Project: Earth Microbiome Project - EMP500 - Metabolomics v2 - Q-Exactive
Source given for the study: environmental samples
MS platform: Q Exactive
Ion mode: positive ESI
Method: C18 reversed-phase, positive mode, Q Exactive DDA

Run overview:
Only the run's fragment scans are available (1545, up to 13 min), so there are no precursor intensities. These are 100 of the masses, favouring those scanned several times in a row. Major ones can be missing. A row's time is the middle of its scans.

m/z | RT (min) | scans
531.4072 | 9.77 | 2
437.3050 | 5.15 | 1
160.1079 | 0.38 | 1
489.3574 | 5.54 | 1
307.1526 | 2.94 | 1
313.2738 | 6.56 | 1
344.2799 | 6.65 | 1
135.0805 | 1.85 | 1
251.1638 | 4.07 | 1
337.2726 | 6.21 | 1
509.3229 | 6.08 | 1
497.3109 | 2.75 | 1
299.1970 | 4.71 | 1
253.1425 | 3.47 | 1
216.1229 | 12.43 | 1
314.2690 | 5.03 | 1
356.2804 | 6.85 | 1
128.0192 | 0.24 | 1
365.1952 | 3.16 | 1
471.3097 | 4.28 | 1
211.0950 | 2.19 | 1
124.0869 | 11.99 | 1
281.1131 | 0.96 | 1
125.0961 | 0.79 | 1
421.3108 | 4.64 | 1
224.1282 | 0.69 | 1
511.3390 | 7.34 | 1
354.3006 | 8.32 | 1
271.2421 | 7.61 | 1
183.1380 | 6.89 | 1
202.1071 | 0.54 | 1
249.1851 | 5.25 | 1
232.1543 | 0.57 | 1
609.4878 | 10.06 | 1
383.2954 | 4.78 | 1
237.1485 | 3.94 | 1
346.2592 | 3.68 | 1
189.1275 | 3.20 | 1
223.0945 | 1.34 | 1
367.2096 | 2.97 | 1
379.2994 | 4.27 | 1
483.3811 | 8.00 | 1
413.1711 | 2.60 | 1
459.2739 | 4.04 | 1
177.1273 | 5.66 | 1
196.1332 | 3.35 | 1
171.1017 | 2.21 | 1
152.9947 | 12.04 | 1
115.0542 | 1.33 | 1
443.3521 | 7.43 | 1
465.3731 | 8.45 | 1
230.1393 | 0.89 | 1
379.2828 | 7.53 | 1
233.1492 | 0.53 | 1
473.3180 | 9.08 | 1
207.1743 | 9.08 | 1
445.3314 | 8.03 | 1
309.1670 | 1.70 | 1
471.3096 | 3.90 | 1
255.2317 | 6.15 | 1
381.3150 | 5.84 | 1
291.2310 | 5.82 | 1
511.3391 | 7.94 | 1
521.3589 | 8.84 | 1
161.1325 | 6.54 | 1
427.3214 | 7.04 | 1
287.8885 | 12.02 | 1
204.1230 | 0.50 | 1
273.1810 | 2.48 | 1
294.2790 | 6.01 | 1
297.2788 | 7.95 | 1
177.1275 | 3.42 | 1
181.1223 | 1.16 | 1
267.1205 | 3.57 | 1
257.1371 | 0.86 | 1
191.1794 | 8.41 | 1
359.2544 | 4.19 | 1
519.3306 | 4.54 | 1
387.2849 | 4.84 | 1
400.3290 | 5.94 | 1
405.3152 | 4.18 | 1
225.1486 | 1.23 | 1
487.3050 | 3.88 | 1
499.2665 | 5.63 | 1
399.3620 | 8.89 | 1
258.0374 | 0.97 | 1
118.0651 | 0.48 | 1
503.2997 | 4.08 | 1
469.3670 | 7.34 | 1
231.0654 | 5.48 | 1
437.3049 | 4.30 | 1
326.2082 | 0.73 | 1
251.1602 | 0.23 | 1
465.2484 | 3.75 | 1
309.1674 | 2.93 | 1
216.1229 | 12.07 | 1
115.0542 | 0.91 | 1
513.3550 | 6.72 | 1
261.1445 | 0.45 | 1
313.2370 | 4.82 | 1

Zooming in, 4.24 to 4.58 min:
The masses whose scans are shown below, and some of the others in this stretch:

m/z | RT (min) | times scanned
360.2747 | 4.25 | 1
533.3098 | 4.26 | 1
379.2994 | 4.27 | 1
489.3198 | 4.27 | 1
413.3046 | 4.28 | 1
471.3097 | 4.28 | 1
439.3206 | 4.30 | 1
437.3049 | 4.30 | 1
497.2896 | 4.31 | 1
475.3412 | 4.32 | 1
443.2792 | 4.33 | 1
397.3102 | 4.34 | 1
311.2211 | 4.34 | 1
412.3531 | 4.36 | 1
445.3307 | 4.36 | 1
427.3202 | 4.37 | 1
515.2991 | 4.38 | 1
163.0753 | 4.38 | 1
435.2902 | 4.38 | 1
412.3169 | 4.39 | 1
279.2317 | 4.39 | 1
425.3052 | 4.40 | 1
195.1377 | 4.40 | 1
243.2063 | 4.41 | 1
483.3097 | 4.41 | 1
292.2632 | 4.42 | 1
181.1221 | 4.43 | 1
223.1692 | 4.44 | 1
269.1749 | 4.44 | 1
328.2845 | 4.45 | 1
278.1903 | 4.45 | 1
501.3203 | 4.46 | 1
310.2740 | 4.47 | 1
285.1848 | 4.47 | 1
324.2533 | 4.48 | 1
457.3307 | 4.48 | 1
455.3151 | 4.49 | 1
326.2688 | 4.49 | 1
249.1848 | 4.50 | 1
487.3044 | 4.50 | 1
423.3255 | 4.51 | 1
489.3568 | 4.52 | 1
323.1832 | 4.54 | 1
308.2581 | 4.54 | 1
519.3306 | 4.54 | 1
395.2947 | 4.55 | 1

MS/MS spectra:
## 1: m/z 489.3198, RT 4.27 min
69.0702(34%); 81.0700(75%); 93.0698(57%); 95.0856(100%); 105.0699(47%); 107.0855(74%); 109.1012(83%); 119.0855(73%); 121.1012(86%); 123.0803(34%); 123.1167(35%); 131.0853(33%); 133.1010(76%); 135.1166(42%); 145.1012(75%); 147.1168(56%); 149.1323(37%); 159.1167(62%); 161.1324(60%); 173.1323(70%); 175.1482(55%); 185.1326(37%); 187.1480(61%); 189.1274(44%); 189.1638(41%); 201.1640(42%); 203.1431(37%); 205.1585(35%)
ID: Ion formula C29H45O6+; adduct and structure open. A better scan would help confirm this. (p = 0.92)

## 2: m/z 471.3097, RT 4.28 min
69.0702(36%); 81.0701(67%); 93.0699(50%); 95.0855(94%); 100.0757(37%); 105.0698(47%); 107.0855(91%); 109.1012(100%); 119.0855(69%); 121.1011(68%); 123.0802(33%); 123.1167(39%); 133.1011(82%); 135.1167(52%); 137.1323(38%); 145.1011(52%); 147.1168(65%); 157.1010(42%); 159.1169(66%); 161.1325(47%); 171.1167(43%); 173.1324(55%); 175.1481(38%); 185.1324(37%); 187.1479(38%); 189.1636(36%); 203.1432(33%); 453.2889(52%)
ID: Ion formula probably C29H43O5+. A better scan would help confirm this. (p = 0.88)

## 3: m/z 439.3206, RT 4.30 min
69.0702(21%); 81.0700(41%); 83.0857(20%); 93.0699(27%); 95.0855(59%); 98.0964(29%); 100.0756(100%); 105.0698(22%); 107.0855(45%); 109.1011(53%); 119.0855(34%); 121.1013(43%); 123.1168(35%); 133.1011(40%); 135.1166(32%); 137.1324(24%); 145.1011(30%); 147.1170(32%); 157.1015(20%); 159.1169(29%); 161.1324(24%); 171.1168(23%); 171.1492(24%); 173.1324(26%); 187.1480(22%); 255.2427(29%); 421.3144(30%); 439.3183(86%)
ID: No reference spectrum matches. No confident formula. Fragments with one fitting formula: 109.1011 C8H13+, 107.0855 C8H11+, 100.0756 C5H10NO+, 95.0855 C7H11+, 81.0700 C6H9+.

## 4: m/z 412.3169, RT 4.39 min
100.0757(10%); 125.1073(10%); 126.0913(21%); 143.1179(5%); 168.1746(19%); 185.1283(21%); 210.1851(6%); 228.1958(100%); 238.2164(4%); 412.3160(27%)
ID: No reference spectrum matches. Candidate ion formulas, none certain: C22H42N3O4+ 0.67. The first would be C22H41N3O4 as [M+H]+. Fragments with one fitting formula: 168.1746 C11H22N+, 143.1179 C7H15N2O+, 126.0913 C7H12NO+, 125.1073 C7H13N2+, 100.0757 C5H10NO+.

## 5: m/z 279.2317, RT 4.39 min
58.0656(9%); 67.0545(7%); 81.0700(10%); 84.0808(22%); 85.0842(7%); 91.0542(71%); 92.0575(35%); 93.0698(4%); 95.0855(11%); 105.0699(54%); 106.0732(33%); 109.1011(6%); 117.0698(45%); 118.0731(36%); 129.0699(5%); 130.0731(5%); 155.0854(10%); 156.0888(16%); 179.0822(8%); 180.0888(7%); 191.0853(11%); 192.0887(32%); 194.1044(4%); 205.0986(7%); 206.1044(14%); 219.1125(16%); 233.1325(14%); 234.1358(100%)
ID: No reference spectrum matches. No confident formula. Fragments with one fitting formula: 105.0699 C8H9+, 95.0855 C7H11+, 91.0542 C7H7+, 81.0700 C6H9+, 58.0656 C3H8N+. Often a marker: 91.0542 (benzyl or tropylium); isomers are possible.

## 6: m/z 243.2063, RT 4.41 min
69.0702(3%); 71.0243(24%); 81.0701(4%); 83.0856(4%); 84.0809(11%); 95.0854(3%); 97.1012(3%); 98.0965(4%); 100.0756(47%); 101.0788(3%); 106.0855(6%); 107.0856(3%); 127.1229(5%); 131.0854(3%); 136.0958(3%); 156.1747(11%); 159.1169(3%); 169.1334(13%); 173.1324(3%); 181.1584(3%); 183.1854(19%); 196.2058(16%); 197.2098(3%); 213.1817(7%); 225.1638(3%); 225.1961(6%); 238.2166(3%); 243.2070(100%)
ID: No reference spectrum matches. Candidate ion formulas, none certain: C13H27N2O2+ 0.87. The first would be C13H26N2O2 as [M+H]+. Mass differences fit H2O to 225.1961, C2H4O2 to 183.1854. Fragments with one fitting formula: 169.1334 C9H17N2O+, 156.1747 C10H22N+, 100.0756 C5H10NO+, 84.0809 C5H10N+, 71.0243 C2H3N2O+. Often a marker: 84.0809 (lysine or pipecolate immonium); isomers are possible.

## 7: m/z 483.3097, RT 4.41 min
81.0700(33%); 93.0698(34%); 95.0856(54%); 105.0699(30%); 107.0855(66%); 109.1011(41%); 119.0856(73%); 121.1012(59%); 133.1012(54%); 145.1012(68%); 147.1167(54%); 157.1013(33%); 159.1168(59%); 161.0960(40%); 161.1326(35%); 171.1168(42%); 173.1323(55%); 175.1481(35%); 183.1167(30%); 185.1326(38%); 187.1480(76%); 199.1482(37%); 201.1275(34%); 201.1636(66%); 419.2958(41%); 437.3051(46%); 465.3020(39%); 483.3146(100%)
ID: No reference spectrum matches. Candidate ion formulas, none certain: C30H43O5+ 0.88; C22H47N2O7S+ 0.09. Mass differences fit CH2O2 to 437.3051. Fragments with one fitting formula: 171.1168 C13H15+, 119.0856 C9H11+, 109.1011 C8H13+, 107.0855 C8H11+, 95.0856 C7H11+.

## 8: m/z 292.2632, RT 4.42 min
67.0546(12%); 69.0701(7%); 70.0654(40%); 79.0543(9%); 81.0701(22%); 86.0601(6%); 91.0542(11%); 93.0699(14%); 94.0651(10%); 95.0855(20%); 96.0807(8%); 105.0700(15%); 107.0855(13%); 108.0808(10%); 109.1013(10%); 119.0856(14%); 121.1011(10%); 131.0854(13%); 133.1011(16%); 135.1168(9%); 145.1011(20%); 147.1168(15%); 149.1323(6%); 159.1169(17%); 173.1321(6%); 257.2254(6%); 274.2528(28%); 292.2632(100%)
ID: Ion formula C19H34NO+; adduct and structure open. (p = 0.97)

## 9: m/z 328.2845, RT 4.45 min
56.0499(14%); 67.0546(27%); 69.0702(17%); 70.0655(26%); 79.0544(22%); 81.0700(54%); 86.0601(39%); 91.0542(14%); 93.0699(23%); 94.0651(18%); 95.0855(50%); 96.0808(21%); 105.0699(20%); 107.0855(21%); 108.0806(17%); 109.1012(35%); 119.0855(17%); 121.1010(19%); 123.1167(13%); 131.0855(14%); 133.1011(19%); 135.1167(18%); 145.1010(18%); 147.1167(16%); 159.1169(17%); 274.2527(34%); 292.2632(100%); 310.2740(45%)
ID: Ion C19H38NO3+, likely [M+H]+ of C19H37NO3; structure open. (p = 0.89)

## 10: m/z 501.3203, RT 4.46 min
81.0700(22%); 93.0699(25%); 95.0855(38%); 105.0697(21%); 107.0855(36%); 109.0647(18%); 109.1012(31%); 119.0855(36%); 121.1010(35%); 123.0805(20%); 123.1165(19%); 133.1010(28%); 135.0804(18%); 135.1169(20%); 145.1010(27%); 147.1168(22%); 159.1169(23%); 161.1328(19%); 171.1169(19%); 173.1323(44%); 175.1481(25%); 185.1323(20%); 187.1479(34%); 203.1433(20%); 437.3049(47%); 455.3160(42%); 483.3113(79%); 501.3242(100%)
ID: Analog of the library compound (CC1(C(=O)O)CCC2(C)CCC3(C)C(=C2C1)CC(=O)C1C2(C)CCC(=O)C(C)(C)C2CCC13C); mass difference +31.9898, +O2. Formula C30H44O6, [M+H]+. Treat the relationship as a lead only.

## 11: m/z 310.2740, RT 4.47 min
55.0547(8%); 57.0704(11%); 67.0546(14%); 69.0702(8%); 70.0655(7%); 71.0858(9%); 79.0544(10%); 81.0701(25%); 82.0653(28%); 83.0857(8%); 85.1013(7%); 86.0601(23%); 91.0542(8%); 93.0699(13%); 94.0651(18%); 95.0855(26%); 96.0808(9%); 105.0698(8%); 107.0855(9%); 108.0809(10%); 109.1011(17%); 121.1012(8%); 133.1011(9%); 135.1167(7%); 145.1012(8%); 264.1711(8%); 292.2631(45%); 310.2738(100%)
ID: Comes out with scan 9, and the two masses fit one molecule, C19H37NO3, as [M+H]+ there and [M+H-H2O]+ here. That would make the ion C19H36NO2+.

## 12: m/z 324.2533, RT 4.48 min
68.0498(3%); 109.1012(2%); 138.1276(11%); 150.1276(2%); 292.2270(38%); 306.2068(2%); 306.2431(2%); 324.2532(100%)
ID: Ion formula C19H34NO3+; adduct and structure open. (p = 1.00)

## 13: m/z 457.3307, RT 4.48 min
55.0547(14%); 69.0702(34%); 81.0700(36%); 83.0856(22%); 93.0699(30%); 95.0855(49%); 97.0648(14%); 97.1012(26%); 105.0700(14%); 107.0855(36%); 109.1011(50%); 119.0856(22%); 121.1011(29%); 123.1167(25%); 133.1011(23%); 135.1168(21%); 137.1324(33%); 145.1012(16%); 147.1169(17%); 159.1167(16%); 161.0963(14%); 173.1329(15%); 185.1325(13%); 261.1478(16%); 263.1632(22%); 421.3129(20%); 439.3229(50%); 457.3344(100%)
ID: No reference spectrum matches. No confident formula. Fragments with one fitting formula: 109.1011 C8H13+, 107.0855 C8H11+, 95.0855 C7H11+, 81.0700 C6H9+, 69.0702 C5H9+.

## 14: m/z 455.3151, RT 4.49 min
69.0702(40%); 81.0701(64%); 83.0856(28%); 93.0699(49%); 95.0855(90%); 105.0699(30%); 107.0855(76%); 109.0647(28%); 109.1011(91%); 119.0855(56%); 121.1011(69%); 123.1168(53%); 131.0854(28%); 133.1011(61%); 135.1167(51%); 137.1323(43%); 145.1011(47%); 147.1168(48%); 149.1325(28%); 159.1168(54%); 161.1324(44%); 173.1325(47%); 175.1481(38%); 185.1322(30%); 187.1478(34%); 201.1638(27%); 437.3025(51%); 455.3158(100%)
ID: Ion formula C29H43O4+; adduct and structure open. (p = 1.00)

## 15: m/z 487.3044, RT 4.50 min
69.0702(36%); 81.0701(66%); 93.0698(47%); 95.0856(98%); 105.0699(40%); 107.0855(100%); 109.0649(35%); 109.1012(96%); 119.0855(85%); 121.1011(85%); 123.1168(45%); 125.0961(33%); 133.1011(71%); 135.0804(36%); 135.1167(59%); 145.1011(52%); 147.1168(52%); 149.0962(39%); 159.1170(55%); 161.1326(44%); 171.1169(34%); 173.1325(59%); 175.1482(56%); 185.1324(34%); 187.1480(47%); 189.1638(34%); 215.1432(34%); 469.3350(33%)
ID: Ion formula probably C29H43O6+. (p = 0.74)

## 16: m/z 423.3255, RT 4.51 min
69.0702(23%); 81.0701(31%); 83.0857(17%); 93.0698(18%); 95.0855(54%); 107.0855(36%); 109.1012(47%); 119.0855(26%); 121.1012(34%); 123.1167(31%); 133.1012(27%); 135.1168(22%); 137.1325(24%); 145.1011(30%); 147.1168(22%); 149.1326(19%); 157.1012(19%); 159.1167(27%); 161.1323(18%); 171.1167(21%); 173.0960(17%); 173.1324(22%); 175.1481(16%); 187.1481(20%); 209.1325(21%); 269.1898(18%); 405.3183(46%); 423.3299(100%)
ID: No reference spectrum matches. No confident formula. Fragments with one fitting formula: 119.0855 C9H11+, 109.1012 C8H13+, 107.0855 C8H11+, 95.0855 C7H11+, 81.0701 C6H9+.

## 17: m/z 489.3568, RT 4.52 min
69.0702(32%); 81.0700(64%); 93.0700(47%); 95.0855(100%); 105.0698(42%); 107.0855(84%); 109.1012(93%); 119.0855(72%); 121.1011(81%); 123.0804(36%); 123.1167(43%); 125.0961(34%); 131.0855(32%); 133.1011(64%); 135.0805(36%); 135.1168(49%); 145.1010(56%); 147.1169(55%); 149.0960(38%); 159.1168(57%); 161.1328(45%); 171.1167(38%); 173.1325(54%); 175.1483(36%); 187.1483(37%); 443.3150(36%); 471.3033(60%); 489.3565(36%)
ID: Ion formula C30H49O5+; adduct and structure open. (p = 1.00) Class: Prenol lipids.

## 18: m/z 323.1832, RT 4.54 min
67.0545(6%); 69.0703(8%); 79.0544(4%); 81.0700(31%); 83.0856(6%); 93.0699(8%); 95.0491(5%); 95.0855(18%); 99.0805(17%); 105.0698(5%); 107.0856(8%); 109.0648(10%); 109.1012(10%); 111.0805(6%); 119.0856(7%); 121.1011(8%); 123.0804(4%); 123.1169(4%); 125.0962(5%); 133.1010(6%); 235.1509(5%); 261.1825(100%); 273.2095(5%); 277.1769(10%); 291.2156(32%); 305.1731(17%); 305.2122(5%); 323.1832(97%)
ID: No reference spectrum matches. No confident formula. Mass differences fit H2O to 305.1731, CH2O2 to 277.1769. Fragments with one fitting formula: 109.1012 C8H13+, 109.0648 C7H9O+, 99.0805 C6H11O+, 95.0855 C7H11+, 81.0700 C6H9+.

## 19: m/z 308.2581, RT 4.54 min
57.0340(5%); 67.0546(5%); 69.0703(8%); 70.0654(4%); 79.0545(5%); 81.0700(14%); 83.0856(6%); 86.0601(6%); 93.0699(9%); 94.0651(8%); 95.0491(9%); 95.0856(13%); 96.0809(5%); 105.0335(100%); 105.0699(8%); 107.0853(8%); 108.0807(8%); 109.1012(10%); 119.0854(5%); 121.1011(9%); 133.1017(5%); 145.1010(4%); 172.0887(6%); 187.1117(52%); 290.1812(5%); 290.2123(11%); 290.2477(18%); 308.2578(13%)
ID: Ion formula C19H34NO2+; adduct and structure open. (p = 0.98)

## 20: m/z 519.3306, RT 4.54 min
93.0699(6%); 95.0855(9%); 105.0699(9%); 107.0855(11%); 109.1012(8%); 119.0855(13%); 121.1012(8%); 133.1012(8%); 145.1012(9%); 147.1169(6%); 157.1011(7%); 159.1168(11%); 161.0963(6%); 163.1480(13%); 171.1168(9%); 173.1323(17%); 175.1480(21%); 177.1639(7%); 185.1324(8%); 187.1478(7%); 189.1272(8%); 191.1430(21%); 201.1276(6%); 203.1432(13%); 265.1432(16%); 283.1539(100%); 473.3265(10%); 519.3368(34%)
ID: Ion formula probably C30H47O7+. This ion alone may not settle the call. (p = 0.87)

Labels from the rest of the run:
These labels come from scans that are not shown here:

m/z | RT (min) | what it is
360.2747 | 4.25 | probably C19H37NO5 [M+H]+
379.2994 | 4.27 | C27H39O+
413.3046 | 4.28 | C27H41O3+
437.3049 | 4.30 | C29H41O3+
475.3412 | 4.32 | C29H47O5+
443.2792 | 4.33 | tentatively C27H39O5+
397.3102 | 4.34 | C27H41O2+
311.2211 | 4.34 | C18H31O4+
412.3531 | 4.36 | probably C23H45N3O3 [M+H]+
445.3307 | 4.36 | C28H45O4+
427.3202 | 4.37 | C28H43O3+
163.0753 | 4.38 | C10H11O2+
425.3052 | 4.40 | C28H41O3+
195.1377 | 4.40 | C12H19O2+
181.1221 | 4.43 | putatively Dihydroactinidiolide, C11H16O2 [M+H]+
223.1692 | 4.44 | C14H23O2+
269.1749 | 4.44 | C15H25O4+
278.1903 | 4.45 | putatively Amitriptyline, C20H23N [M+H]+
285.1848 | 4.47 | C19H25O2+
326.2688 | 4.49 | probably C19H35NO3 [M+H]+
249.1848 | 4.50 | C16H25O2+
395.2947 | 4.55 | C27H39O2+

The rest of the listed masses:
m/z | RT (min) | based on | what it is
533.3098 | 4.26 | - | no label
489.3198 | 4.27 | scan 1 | probably C29H45O6+
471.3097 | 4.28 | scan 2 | tentatively C29H43O5+
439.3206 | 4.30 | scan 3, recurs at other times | no label (perhaps background, or a peak's tail)
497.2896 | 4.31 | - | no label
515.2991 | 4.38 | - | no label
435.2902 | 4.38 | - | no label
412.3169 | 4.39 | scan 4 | no label
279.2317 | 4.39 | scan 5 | no label
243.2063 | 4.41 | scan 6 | no label
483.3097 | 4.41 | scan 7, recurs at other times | no label (perhaps background, or a peak's tail)
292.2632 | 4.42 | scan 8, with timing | probably [M+H-2H2O]+ of the molecule that gives 328.2845 (C19H37NO3)
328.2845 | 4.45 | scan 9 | probably C19H37NO3 [M+H]+
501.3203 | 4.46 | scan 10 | probably C30H44O6 [M+H]+
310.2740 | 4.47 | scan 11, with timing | probably [M+H-H2O]+ of the molecule that gives 328.2845 (C19H37NO3)
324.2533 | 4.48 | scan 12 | C19H34NO3+
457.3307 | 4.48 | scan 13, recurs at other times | no label (perhaps background, or a peak's tail)
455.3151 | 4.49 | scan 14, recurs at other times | C29H43O4+ (perhaps background, or a peak's tail)
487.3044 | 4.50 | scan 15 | tentatively C29H43O6+
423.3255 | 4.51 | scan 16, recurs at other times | no label (perhaps background, or a peak's tail)
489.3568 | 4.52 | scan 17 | C30H49O5+
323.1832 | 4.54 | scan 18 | no label
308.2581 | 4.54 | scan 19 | C19H34NO2+
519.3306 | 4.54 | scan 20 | tentatively C30H47O7+

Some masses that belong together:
- At 4.45 min, 3 masses probably come from one molecule, C19H37NO3: 328.2845 [M+H]+, 310.2740 [M+H-H2O]+ and 292.2632 [M+H-2H2O]+.